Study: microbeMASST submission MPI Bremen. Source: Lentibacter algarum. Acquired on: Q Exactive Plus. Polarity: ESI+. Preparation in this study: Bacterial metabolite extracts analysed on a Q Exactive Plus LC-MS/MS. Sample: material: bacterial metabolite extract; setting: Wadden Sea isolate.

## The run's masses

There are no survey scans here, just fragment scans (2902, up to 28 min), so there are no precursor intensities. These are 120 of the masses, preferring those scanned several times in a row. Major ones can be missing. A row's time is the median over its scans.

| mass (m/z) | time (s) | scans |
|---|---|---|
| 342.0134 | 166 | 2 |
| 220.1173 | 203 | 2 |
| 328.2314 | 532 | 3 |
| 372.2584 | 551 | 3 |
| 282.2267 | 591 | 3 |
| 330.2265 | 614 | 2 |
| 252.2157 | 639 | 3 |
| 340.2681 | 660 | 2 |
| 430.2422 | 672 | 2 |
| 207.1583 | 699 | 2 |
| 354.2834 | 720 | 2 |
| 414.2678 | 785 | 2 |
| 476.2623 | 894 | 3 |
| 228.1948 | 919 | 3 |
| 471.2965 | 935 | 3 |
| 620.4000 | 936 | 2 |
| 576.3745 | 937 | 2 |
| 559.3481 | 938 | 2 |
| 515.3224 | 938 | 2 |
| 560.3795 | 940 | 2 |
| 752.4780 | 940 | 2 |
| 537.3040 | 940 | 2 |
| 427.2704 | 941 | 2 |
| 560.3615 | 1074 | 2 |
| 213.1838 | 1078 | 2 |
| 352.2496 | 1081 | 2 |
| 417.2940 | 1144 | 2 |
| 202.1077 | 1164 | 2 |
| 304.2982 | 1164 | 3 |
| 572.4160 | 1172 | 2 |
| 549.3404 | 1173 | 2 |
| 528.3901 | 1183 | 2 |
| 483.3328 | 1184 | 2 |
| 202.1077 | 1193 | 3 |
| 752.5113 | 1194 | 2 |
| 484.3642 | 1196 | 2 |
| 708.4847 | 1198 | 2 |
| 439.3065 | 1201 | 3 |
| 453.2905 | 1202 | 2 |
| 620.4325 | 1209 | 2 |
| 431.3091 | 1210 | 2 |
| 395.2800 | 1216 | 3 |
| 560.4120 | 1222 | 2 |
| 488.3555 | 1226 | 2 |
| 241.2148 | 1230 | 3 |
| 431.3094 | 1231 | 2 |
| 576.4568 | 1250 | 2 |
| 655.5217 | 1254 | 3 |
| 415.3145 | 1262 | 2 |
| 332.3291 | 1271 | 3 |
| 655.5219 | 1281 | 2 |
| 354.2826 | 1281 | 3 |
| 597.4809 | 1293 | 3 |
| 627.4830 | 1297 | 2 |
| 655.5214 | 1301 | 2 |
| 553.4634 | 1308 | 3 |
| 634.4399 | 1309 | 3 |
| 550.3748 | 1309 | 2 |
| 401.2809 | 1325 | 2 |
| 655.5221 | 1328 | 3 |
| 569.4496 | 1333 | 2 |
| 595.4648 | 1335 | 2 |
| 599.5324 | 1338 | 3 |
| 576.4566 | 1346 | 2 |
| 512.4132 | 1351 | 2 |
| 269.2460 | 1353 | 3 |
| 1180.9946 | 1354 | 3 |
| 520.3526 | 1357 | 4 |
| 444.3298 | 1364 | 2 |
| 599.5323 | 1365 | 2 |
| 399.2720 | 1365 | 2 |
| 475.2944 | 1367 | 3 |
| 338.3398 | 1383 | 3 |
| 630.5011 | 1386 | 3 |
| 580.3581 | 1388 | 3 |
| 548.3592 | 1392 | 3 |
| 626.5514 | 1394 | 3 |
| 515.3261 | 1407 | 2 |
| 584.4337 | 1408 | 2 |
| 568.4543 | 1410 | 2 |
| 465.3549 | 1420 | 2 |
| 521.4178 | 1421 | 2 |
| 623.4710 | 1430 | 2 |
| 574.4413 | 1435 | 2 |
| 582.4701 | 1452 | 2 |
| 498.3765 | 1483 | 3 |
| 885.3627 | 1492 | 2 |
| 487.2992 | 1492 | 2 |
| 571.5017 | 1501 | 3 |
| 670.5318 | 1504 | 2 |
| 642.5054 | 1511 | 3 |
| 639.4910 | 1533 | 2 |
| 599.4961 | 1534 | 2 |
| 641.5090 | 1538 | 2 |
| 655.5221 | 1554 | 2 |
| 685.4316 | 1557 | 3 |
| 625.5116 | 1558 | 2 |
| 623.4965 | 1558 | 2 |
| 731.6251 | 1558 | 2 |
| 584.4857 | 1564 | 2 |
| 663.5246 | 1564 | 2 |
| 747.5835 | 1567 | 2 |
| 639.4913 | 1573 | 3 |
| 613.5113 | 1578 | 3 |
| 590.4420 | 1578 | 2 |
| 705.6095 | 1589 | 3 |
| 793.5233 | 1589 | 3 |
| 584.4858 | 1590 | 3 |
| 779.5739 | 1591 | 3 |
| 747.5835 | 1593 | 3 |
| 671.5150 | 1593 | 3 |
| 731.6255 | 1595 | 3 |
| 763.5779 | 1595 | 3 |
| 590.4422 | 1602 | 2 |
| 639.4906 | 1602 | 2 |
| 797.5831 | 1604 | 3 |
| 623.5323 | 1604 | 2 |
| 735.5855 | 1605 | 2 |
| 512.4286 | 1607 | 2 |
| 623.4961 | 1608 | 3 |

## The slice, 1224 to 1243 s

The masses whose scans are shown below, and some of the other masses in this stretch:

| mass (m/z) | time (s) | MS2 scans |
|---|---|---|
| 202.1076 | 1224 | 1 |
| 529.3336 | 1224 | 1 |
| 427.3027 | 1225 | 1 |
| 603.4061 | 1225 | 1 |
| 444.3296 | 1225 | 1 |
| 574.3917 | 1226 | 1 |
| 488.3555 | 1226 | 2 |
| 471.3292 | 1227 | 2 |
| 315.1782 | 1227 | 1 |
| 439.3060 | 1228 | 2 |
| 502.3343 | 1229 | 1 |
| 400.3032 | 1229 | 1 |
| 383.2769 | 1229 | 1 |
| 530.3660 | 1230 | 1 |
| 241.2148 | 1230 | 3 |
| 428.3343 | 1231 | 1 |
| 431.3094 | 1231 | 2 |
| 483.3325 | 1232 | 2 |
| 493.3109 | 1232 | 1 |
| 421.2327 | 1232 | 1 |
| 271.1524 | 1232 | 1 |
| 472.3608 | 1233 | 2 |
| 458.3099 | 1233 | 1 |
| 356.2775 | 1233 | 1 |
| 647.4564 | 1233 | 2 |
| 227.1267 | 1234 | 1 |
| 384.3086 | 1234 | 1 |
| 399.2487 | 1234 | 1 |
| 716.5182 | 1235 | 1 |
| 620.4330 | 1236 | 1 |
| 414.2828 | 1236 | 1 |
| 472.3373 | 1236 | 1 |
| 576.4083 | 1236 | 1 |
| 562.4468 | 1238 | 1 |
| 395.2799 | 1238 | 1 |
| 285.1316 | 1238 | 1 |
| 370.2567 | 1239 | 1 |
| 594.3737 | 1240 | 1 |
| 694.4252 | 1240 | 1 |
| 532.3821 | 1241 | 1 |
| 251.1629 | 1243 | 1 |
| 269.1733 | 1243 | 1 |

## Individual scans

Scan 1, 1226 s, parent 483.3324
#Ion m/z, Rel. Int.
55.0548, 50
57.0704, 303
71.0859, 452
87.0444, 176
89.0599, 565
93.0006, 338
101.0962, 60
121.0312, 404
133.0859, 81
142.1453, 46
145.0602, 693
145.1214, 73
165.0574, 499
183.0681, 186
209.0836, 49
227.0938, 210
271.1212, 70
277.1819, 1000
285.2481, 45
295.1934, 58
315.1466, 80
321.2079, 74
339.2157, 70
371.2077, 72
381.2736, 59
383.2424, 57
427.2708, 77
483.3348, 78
Small ions: 145.0602 C5H9N2O3+, 133.0859 C6H13O3+, 101.0962 C6H13O+, 89.0599 C4H9O2+, 87.0444 C4H7O2+, 71.0859 C5H11+, 57.0704 C4H9+.

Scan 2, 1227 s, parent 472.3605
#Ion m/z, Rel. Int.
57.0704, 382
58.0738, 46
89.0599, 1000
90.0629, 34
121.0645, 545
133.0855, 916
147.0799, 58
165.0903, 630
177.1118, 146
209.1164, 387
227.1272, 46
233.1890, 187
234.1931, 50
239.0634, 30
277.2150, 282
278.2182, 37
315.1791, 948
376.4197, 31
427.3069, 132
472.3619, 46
Ion C26H50NO6+, likely [M+NH4]+ of C26H46O6; structure open. Likely class: Benzene and substituted derivatives.
Peak formulas, by exact mass: 57.0704 = C4H9+; 121.0645 = C8H9O+; 147.0799 = C10H11O+; 165.0903 = C10H13O2+; 209.1164 = C12H17O3+; 227.1272 = C12H19O4+; 233.1890 = C16H25O+; 315.1791 = C16H27O6+; 472.3619 = C26H50NO6+ precursor
Possible structures for C26H46O6 [M+NH4]+ (probability): CCOCCOCCOCCOCCOCCOc1ccc(C(C)(C)CC(C)(C)C)cc1 (50%); none of these (50%)

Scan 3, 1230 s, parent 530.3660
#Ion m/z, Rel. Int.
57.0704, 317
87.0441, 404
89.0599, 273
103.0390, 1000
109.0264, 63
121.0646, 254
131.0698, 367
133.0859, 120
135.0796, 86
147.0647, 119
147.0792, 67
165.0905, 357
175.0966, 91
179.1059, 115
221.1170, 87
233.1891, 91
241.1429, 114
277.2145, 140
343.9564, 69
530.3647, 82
Ion C28H52NO8+, likely [M+NH4]+ of C28H48O8; structure open.
Peak formulas, by exact mass: 57.0704 = C4H9+; 87.0441 = C4H7O2+; 103.0390 = C4H7O3+; 121.0646 = C8H9O+; 131.0698 = C6H11O3+; 135.0796 = C9H11O+; 147.0647 = C6H11O4+; 165.0905 = C10H13O2+; 175.0966 = C8H15O4+; 179.1059 = C11H15O2+; 221.1170 = C13H17O3+; 233.1891 = C16H25O+; 241.1429 = C13H21O4+; 530.3647 = C28H52NO8+ precursor

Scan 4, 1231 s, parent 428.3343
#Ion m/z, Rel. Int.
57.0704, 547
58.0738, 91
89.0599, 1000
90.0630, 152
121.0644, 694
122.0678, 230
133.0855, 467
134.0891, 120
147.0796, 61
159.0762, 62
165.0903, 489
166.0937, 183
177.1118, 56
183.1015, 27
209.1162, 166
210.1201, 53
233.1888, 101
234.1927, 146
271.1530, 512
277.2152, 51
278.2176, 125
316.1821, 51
Ion C24H46NO5+, likely [M+NH4]+ of C24H42O5; structure open. Likely class: Benzene and substituted derivatives.
Peak formulas, by exact mass: 57.0704 = C4H9+; 121.0644 = C8H9O+; 147.0796 = C10H11O+; 165.0903 = C10H13O2+; 209.1162 = C12H17O3+; 233.1888 = C16H25O+; 271.1530 = C14H23O5+
Possible structures for C24H42O5 [M+NH4]+ (probability): CCOCCOCCOCCOCCOc1ccc(C(C)(C)CC(C)(C)C)cc1 (16%); none of these (84%)

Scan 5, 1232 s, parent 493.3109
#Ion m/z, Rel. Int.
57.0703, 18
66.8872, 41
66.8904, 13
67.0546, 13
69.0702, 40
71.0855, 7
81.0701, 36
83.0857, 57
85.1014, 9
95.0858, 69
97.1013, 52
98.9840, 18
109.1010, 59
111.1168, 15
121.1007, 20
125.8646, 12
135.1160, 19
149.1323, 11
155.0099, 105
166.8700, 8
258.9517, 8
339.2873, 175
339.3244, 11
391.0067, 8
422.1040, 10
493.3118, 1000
Likely CC(C)(C)CC(C)(C)c1ccc(OCCOCCOCCOCCOCCOCCO)cc1 (C26H46O7, [M+Na]+). Likely class: Benzene and substituted derivatives. Another ion of the same compound would help confirm this.
Peak formulas, by exact mass: 57.0703 = C4H9+ (*C(C)(C)C); 67.0546 = C5H7+; 69.0702 = C5H9+; 71.0855 = C5H11+ (*CC(C)(C)C); 81.0701 = C6H9+; 83.0857 = C6H11+; 85.1014 = C6H13+; 95.0858 = C7H11+; 97.1013 = C7H13+; 109.1010 = C8H13+; 111.1168 = C8H15+; 121.1007 = C9H13+; 135.1160 = C10H15+; 149.1323 = C11H17+; 339.2873 = C19H40NaO3+; 339.3244 = C22H43O2+; 493.3118 = C26H46NaO7+ precursor

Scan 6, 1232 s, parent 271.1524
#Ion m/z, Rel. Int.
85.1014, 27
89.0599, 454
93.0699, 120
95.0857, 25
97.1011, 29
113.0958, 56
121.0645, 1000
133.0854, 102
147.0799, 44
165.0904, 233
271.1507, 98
The ion is C14H23O5+. Likely class: Phenol ethers. Possibly formed in the source.
Peak formulas, by exact mass: 89.0599 = C4H9O2+; 93.0699 = C7H9+; 113.0958 = C7H13O+; 121.0645 = C8H9O+; 133.0854 = C6H13O3+; 147.0799 = C10H11O+; 165.0904 = C10H13O2+; 271.1507 = C14H23O5+ precursor

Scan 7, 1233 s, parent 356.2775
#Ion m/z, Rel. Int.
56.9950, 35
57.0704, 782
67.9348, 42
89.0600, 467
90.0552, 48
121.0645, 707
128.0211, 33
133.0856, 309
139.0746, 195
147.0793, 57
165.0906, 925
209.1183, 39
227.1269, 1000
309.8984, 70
The ion is C20H38NO4+. Likely class: Benzene and substituted derivatives.
Peak formulas, by exact mass: 57.0704 = C4H9+; 121.0645 = C8H9O+; 139.0746 = C8H11O2+; 147.0793 = C10H11O+; 165.0906 = C10H13O2+; 227.1269 = C12H19O4+

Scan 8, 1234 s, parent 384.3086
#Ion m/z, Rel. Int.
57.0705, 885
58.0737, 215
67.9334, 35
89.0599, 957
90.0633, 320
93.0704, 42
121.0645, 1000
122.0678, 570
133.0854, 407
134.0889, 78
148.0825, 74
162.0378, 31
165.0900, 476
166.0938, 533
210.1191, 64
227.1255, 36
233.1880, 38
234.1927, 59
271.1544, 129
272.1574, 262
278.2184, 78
Ion C22H42NO4+, likely [M+NH4]+ of C22H38O4; structure open.
Peak formulas, by exact mass: 57.0705 = C4H9+; 93.0704 = C7H9+; 121.0645 = C8H9O+; 165.0900 = C10H13O2+

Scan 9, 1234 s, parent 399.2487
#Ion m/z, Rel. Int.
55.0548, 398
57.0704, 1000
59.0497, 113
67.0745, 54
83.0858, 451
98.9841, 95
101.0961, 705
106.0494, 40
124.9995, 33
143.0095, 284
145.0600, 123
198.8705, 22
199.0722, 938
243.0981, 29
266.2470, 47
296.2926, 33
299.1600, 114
Tri(butoxyethyl)phosphate, C18H39O7P, [M+H]+, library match (level 2). SMILES CCCCOCCOP(=O)(OCCOCCCC)OCCOCCCC. Belongs to Organic acids and derivatives / Organic phosphoric acids and derivatives.
Peak formulas, by exact mass: 55.0548 = C4H7+; 57.0704 = C4H9+; 59.0497 = C3H7O+; 83.0858 = C6H11+; 98.9841 = H4O4P+; 101.0961 = C6H13O+; 124.9995 = C2H6O4P+; 143.0095 = C2H8O5P+; 199.0722 = C6H16O5P+; 243.0981 = C8H20O6P+

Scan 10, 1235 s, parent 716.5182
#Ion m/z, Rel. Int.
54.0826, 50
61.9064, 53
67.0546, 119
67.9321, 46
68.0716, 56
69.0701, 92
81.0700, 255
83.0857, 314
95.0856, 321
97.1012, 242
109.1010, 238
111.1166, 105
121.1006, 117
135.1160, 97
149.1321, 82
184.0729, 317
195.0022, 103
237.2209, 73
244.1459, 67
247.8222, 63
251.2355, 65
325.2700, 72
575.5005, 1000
The ion is C39H75NO8P+. Likely class: Glycerophospholipids.
Peak formulas, by exact mass: 67.0546 = C5H7+; 69.0701 = C5H9+; 81.0700 = C6H9+; 83.0857 = C6H11+; 95.0856 = C7H11+; 97.1012 = C7H13+; 109.1010 = C8H13+; 111.1166 = C8H15+; 121.1006 = C9H13+; 135.1160 = C10H15+; 149.1321 = C11H17+; 184.0729 = C5H15NO4P+; 237.2209 = C16H29O+; 575.5005 = C37H67O4+

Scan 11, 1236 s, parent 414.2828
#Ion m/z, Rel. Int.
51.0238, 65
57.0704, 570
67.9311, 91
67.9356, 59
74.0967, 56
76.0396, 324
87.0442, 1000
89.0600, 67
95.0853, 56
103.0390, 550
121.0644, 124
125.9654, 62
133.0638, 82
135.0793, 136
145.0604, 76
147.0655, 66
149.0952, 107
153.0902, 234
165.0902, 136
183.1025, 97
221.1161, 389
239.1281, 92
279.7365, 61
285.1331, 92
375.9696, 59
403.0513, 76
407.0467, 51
The ion is C22H40NO6+.
Peak formulas, by exact mass: 51.0238 = C4H3+; 57.0704 = C4H9+; 87.0442 = C4H7O2+; 95.0853 = C7H11+; 103.0390 = C4H7O3+; 121.0644 = C8H9O+; 133.0638 = C9H9O+; 135.0793 = C9H11O+; 147.0655 = C6H11O4+; 149.0952 = C10H13O+; 153.0902 = C9H13O2+; 165.0902 = C10H13O2+; 221.1161 = C13H17O3+; 239.1281 = C13H19O4+; 285.1331 = C14H21O6+

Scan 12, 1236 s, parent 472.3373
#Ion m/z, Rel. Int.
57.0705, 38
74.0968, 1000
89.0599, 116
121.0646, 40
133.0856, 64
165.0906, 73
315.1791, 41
Ion formula probably C24H46N3O6+. Another ion of the same compound would help confirm this.
Peak formulas, by exact mass: 74.0968 = C4H12N+; 121.0646 = C8H9O+; 165.0906 = C10H13O2+; 315.1791 = C16H27O6+

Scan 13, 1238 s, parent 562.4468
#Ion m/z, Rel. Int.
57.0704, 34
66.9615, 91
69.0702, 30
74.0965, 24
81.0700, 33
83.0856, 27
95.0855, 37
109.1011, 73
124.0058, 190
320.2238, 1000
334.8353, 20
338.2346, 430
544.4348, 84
Ion C31H64NO5S+, likely [M+H]+ of C31H63NO5S; structure open. Likely class: Fatty Acyls.
Peak formulas, by exact mass: 109.1011 = C8H13+; 124.0058 = C2H6NO3S+; 320.2238 = C16H34NO3S+; 338.2346 = C16H36NO4S+

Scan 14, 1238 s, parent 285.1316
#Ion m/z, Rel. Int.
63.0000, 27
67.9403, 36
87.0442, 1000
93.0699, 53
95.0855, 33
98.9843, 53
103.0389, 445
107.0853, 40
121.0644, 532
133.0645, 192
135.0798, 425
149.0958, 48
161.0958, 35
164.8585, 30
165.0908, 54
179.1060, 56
Ion C14H21O6+, likely [M+H]+ of C14H20O6; structure open.
Peak formulas, by exact mass: 87.0442 = C4H7O2+; 93.0699 = C7H9+; 103.0389 = C4H7O3+; 121.0644 = C8H9O+; 133.0645 = C9H9O+; 135.0798 = C9H11O+; 149.0958 = C10H13O+; 165.0908 = C10H13O2+; 179.1060 = C11H15O2+

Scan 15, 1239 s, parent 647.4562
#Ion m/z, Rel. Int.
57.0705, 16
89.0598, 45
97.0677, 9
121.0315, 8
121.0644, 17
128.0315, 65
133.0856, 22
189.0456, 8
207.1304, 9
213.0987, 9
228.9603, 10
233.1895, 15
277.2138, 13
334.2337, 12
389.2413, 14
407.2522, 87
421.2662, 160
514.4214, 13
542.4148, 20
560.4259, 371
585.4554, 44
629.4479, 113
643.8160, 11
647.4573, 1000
Ion C35H64N2NaO7+, likely [M+Na]+ of C35H64N2O7; structure open. Likely class: Carboxylic acids and derivatives.
Peak formulas, by exact mass: 57.0705 = C4H9+; 121.0644 = C8H9O+; 128.0315 = C3H7NNaO3+; 233.1895 = C16H25O+; 421.2662 = C21H38N2NaO5+; 560.4259 = C32H59NNaO5+ loss of C3H5NO2; 629.4479 = C35H62N2NaO6+ loss of H2O; 647.4573 = C35H64N2NaO7+ precursor
Possible structures for C35H64N2O7 [M+Na]+ (probability): CCCCC=CCCCCCCCC(=O)OC(CCCCCCCC)CCCCCCC(=O)NCC(=O)NC(CO)C(=O)O (18%); CC(C)CCCCCCCC=CCCC(=O)OC(CCCCCCCCCC(C)C)CC(=O)NCC(=O)NC(CO)C(=O)O (in silico) (9%); CCCCCC=CCCCCCCCC(=O)OC(CCCCCCC)CCCCCCC(=O)NCC(=O)NC(CO)C(=O)O (5%); none of these (68%)

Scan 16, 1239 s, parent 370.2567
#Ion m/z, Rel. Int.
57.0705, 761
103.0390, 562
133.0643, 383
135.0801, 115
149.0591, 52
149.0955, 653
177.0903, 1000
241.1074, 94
Ion C20H36NO5+, likely [M+NH4]+ of C20H32O5; structure open.
Peak formulas, by exact mass: 57.0705 = C4H9+; 103.0390 = C4H7O3+; 133.0643 = C9H9O+; 135.0801 = C9H11O+; 149.0591 = C9H9O2+; 149.0955 = C10H13O+; 177.0903 = C11H13O2+; 241.1074 = C12H17O5+
Possible structures for C20H32O5 [M+NH4]+ (probability): CC(C)(C)CC(C)(C)c1ccc(OCCOCCOCC(=O)O)cc1 (in silico) (13%); CCCCCC(C)(C)c1ccc(OCCOCCOCC(=O)O)cc1 (10%); 2-[2-[2-(4-octylphenoxy)ethoxy]ethoxy]acetic acid, CCCCCCCCc1ccc(OCCOCCOCC(=O)O)cc1 (3%); none of these (74%)

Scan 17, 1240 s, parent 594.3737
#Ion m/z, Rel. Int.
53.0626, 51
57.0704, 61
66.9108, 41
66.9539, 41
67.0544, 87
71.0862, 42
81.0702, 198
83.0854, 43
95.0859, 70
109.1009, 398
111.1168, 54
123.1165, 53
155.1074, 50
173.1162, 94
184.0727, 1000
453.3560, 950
The ion is C29H57NO9P+. Likely class: Glycerophospholipids.
Peak formulas, by exact mass: 57.0704 = C4H9+; 67.0544 = C5H7+; 71.0862 = C5H11+; 81.0702 = C6H9+; 83.0854 = C6H11+; 95.0859 = C7H11+; 109.1009 = C8H13+; 111.1168 = C8H15+; 123.1165 = C9H15+; 155.1074 = C9H15O2+; 173.1162 = C9H17O3+; 184.0727 = C5H15NO4P+; 453.3560 = C27H49O5+

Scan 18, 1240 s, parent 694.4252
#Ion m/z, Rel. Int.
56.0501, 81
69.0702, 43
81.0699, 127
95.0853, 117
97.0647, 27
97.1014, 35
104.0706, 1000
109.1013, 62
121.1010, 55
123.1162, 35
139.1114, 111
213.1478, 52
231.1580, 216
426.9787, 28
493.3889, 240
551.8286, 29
Candidate ion formulas, none certain: C34H65NO11P+, score 0.60. Under C34H65NO11P+: fragments: 493.3889 C30H53O5+, 231.1580 C12H23O4+, 213.1478 C12H21O3+, 139.1114 C9H15O+, 121.1010 C9H13+, 109.1013 C8H13+, 104.0706 C4H10NO2+, 95.0853 C7H11+, 81.0699 C6H9+, 69.0702 C5H9+, 56.0501 C3H6N+.

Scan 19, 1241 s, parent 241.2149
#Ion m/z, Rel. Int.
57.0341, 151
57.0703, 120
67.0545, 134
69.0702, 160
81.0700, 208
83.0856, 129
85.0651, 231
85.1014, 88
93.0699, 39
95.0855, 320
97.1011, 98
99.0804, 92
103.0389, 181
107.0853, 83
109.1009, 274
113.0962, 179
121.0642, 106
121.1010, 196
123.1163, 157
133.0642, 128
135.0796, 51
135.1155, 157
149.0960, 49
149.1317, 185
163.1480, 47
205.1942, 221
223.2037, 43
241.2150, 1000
The ion is C15H29O2+.
Peak formulas, by exact mass: 57.0341 = C3H5O+; 57.0703 = C4H9+; 67.0545 = C5H7+; 69.0702 = C5H9+; 81.0700 = C6H9+; 83.0856 = C6H11+; 85.0651 = C5H9O+; 85.1014 = C6H13+; 93.0699 = C7H9+; 95.0855 = C7H11+; 97.1011 = C7H13+; 99.0804 = C6H11O+; 107.0853 = C8H11+; 109.1009 = C8H13+; 113.0962 = C7H13O+; 121.1010 = C9H13+; 123.1163 = C9H15+; 163.1480 = C12H19+; 205.1942 = C15H25+ loss of 2 H2O; 241.2150 = C15H29O2+ precursor

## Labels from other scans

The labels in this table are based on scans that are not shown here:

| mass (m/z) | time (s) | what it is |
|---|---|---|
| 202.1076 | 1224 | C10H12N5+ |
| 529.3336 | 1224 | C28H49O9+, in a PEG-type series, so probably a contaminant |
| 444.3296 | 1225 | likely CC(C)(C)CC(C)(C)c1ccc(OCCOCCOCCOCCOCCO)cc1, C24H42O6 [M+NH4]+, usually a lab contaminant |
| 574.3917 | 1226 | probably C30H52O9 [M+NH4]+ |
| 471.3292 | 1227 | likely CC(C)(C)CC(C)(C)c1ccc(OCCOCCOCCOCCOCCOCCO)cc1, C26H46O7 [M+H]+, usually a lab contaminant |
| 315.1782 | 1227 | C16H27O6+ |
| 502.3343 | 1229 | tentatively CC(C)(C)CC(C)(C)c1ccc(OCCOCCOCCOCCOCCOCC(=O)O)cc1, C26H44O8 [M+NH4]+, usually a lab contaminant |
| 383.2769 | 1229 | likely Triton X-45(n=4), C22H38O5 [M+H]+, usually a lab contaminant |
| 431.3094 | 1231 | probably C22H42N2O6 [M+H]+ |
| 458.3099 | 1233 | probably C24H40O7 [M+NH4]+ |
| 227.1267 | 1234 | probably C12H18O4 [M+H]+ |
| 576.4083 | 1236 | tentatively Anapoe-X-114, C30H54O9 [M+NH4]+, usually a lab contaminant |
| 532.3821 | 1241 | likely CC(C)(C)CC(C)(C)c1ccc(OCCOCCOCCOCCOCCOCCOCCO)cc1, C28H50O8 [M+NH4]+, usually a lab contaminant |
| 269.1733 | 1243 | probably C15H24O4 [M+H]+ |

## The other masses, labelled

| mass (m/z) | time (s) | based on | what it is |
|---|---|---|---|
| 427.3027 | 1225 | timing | probably [M+H]+ of the molecule that gives 444.3296 (likely CC(C)(C)CC(C)(C)c1ccc(OCCOCCOCCOCCOCCO)cc1), usually a lab contaminant |
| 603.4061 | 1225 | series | likely an ethoxylated polymer, one of a series 44.026 Da apart in neutral mass |
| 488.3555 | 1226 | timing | probably [M+NH4]+ of the molecule that gives 471.3292 (C26H46O7), usually a lab contaminant |
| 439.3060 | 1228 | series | likely an ethoxylated polymer, one of a series 44.026 Da apart in neutral mass |
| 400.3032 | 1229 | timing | probably [M+NH4]+ of the molecule that gives 383.2769 (likely Triton X-45(n=4)), usually a lab contaminant |
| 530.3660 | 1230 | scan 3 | probably C28H48O8 [M+NH4]+ |
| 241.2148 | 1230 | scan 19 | C15H29O2+ |
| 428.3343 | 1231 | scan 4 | probably C24H42O5 [M+NH4]+, in a PEG-type series, so probably a contaminant |
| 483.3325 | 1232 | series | likely an ethoxylated polymer, one of a series 44.026 Da apart in neutral mass |
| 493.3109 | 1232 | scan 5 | likely CC(C)(C)CC(C)(C)c1ccc(OCCOCCOCCOCCOCCOCCO)cc1, C26H46O7 [M+Na]+, usually a lab contaminant |
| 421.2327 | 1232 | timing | probably [M+K]+ of the molecule that gives 383.2769 (likely Triton X-45(n=4)), usually a lab contaminant |
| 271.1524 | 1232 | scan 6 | C14H23O5+ |
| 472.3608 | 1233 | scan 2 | probably C26H46O6 [M+NH4]+, in a PEG-type series, so probably a contaminant |
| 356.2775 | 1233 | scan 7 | C20H38NO4+, in a PEG-type series, so probably a contaminant |
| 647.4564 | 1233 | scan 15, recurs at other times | probably C35H64N2O7 [M+Na]+ (perhaps background, or a peak's tail) |
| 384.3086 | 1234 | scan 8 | probably C22H38O4 [M+NH4]+, in a PEG-type series, so probably a contaminant |
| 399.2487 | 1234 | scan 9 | putatively Tri(butoxyethyl)phosphate, C18H39O7P [M+H]+, usually a lab contaminant |
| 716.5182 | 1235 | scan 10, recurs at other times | C39H75NO8P+ (perhaps background, or a peak's tail) |
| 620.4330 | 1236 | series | likely an ethoxylated polymer, one of a series 44.026 Da apart in neutral mass |
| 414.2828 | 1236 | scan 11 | C22H40NO6+ |
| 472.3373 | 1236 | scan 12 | tentatively C24H46N3O6+ |
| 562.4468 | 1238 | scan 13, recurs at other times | probably C31H63NO5S [M+H]+ (perhaps background, or a peak's tail) |
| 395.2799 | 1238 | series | likely an ethoxylated polymer, one of a series 44.026 Da apart in neutral mass |
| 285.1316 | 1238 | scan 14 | probably C14H20O6 [M+H]+ |
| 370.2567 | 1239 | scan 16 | probably C20H32O5 [M+NH4]+ |
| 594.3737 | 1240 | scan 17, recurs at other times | C29H57NO9P+ (perhaps background, or a peak's tail) |
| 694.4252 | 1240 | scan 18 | no label |
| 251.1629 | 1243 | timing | probably [M+H-H2O]+ of the molecule that gives 269.1733 (C15H24O4) |

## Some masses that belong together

- At 1225 s, 2 masses probably come from one molecule, likely CC(C)(C)CC(C)(C)c1ccc(OCCOCCOCCOCCOCCO)cc1 (C24H42O6), usually a lab contaminant: 444.3296 [M+NH4]+ and 427.3027 [M+H]+.
- At 1227 s, 2 masses probably come from one molecule, likely CC(C)(C)CC(C)(C)c1ccc(OCCOCCOCCOCCOCCOCCO)cc1 (C26H46O7), usually a lab contaminant: 471.3292 [M+H]+ and 488.3555 [M+NH4]+.
- At 1229 s, 3 masses probably come from one molecule, likely Triton X-45(n=4) (C22H38O5), usually a lab contaminant: 383.2769 [M+H]+, 400.3032 [M+NH4]+ and 421.2327 [M+K]+.
- At 1243 s, 2 masses probably come from one molecule, C15H24O4: 269.1733 [M+H]+ and 251.1629 [M+H-H2O]+.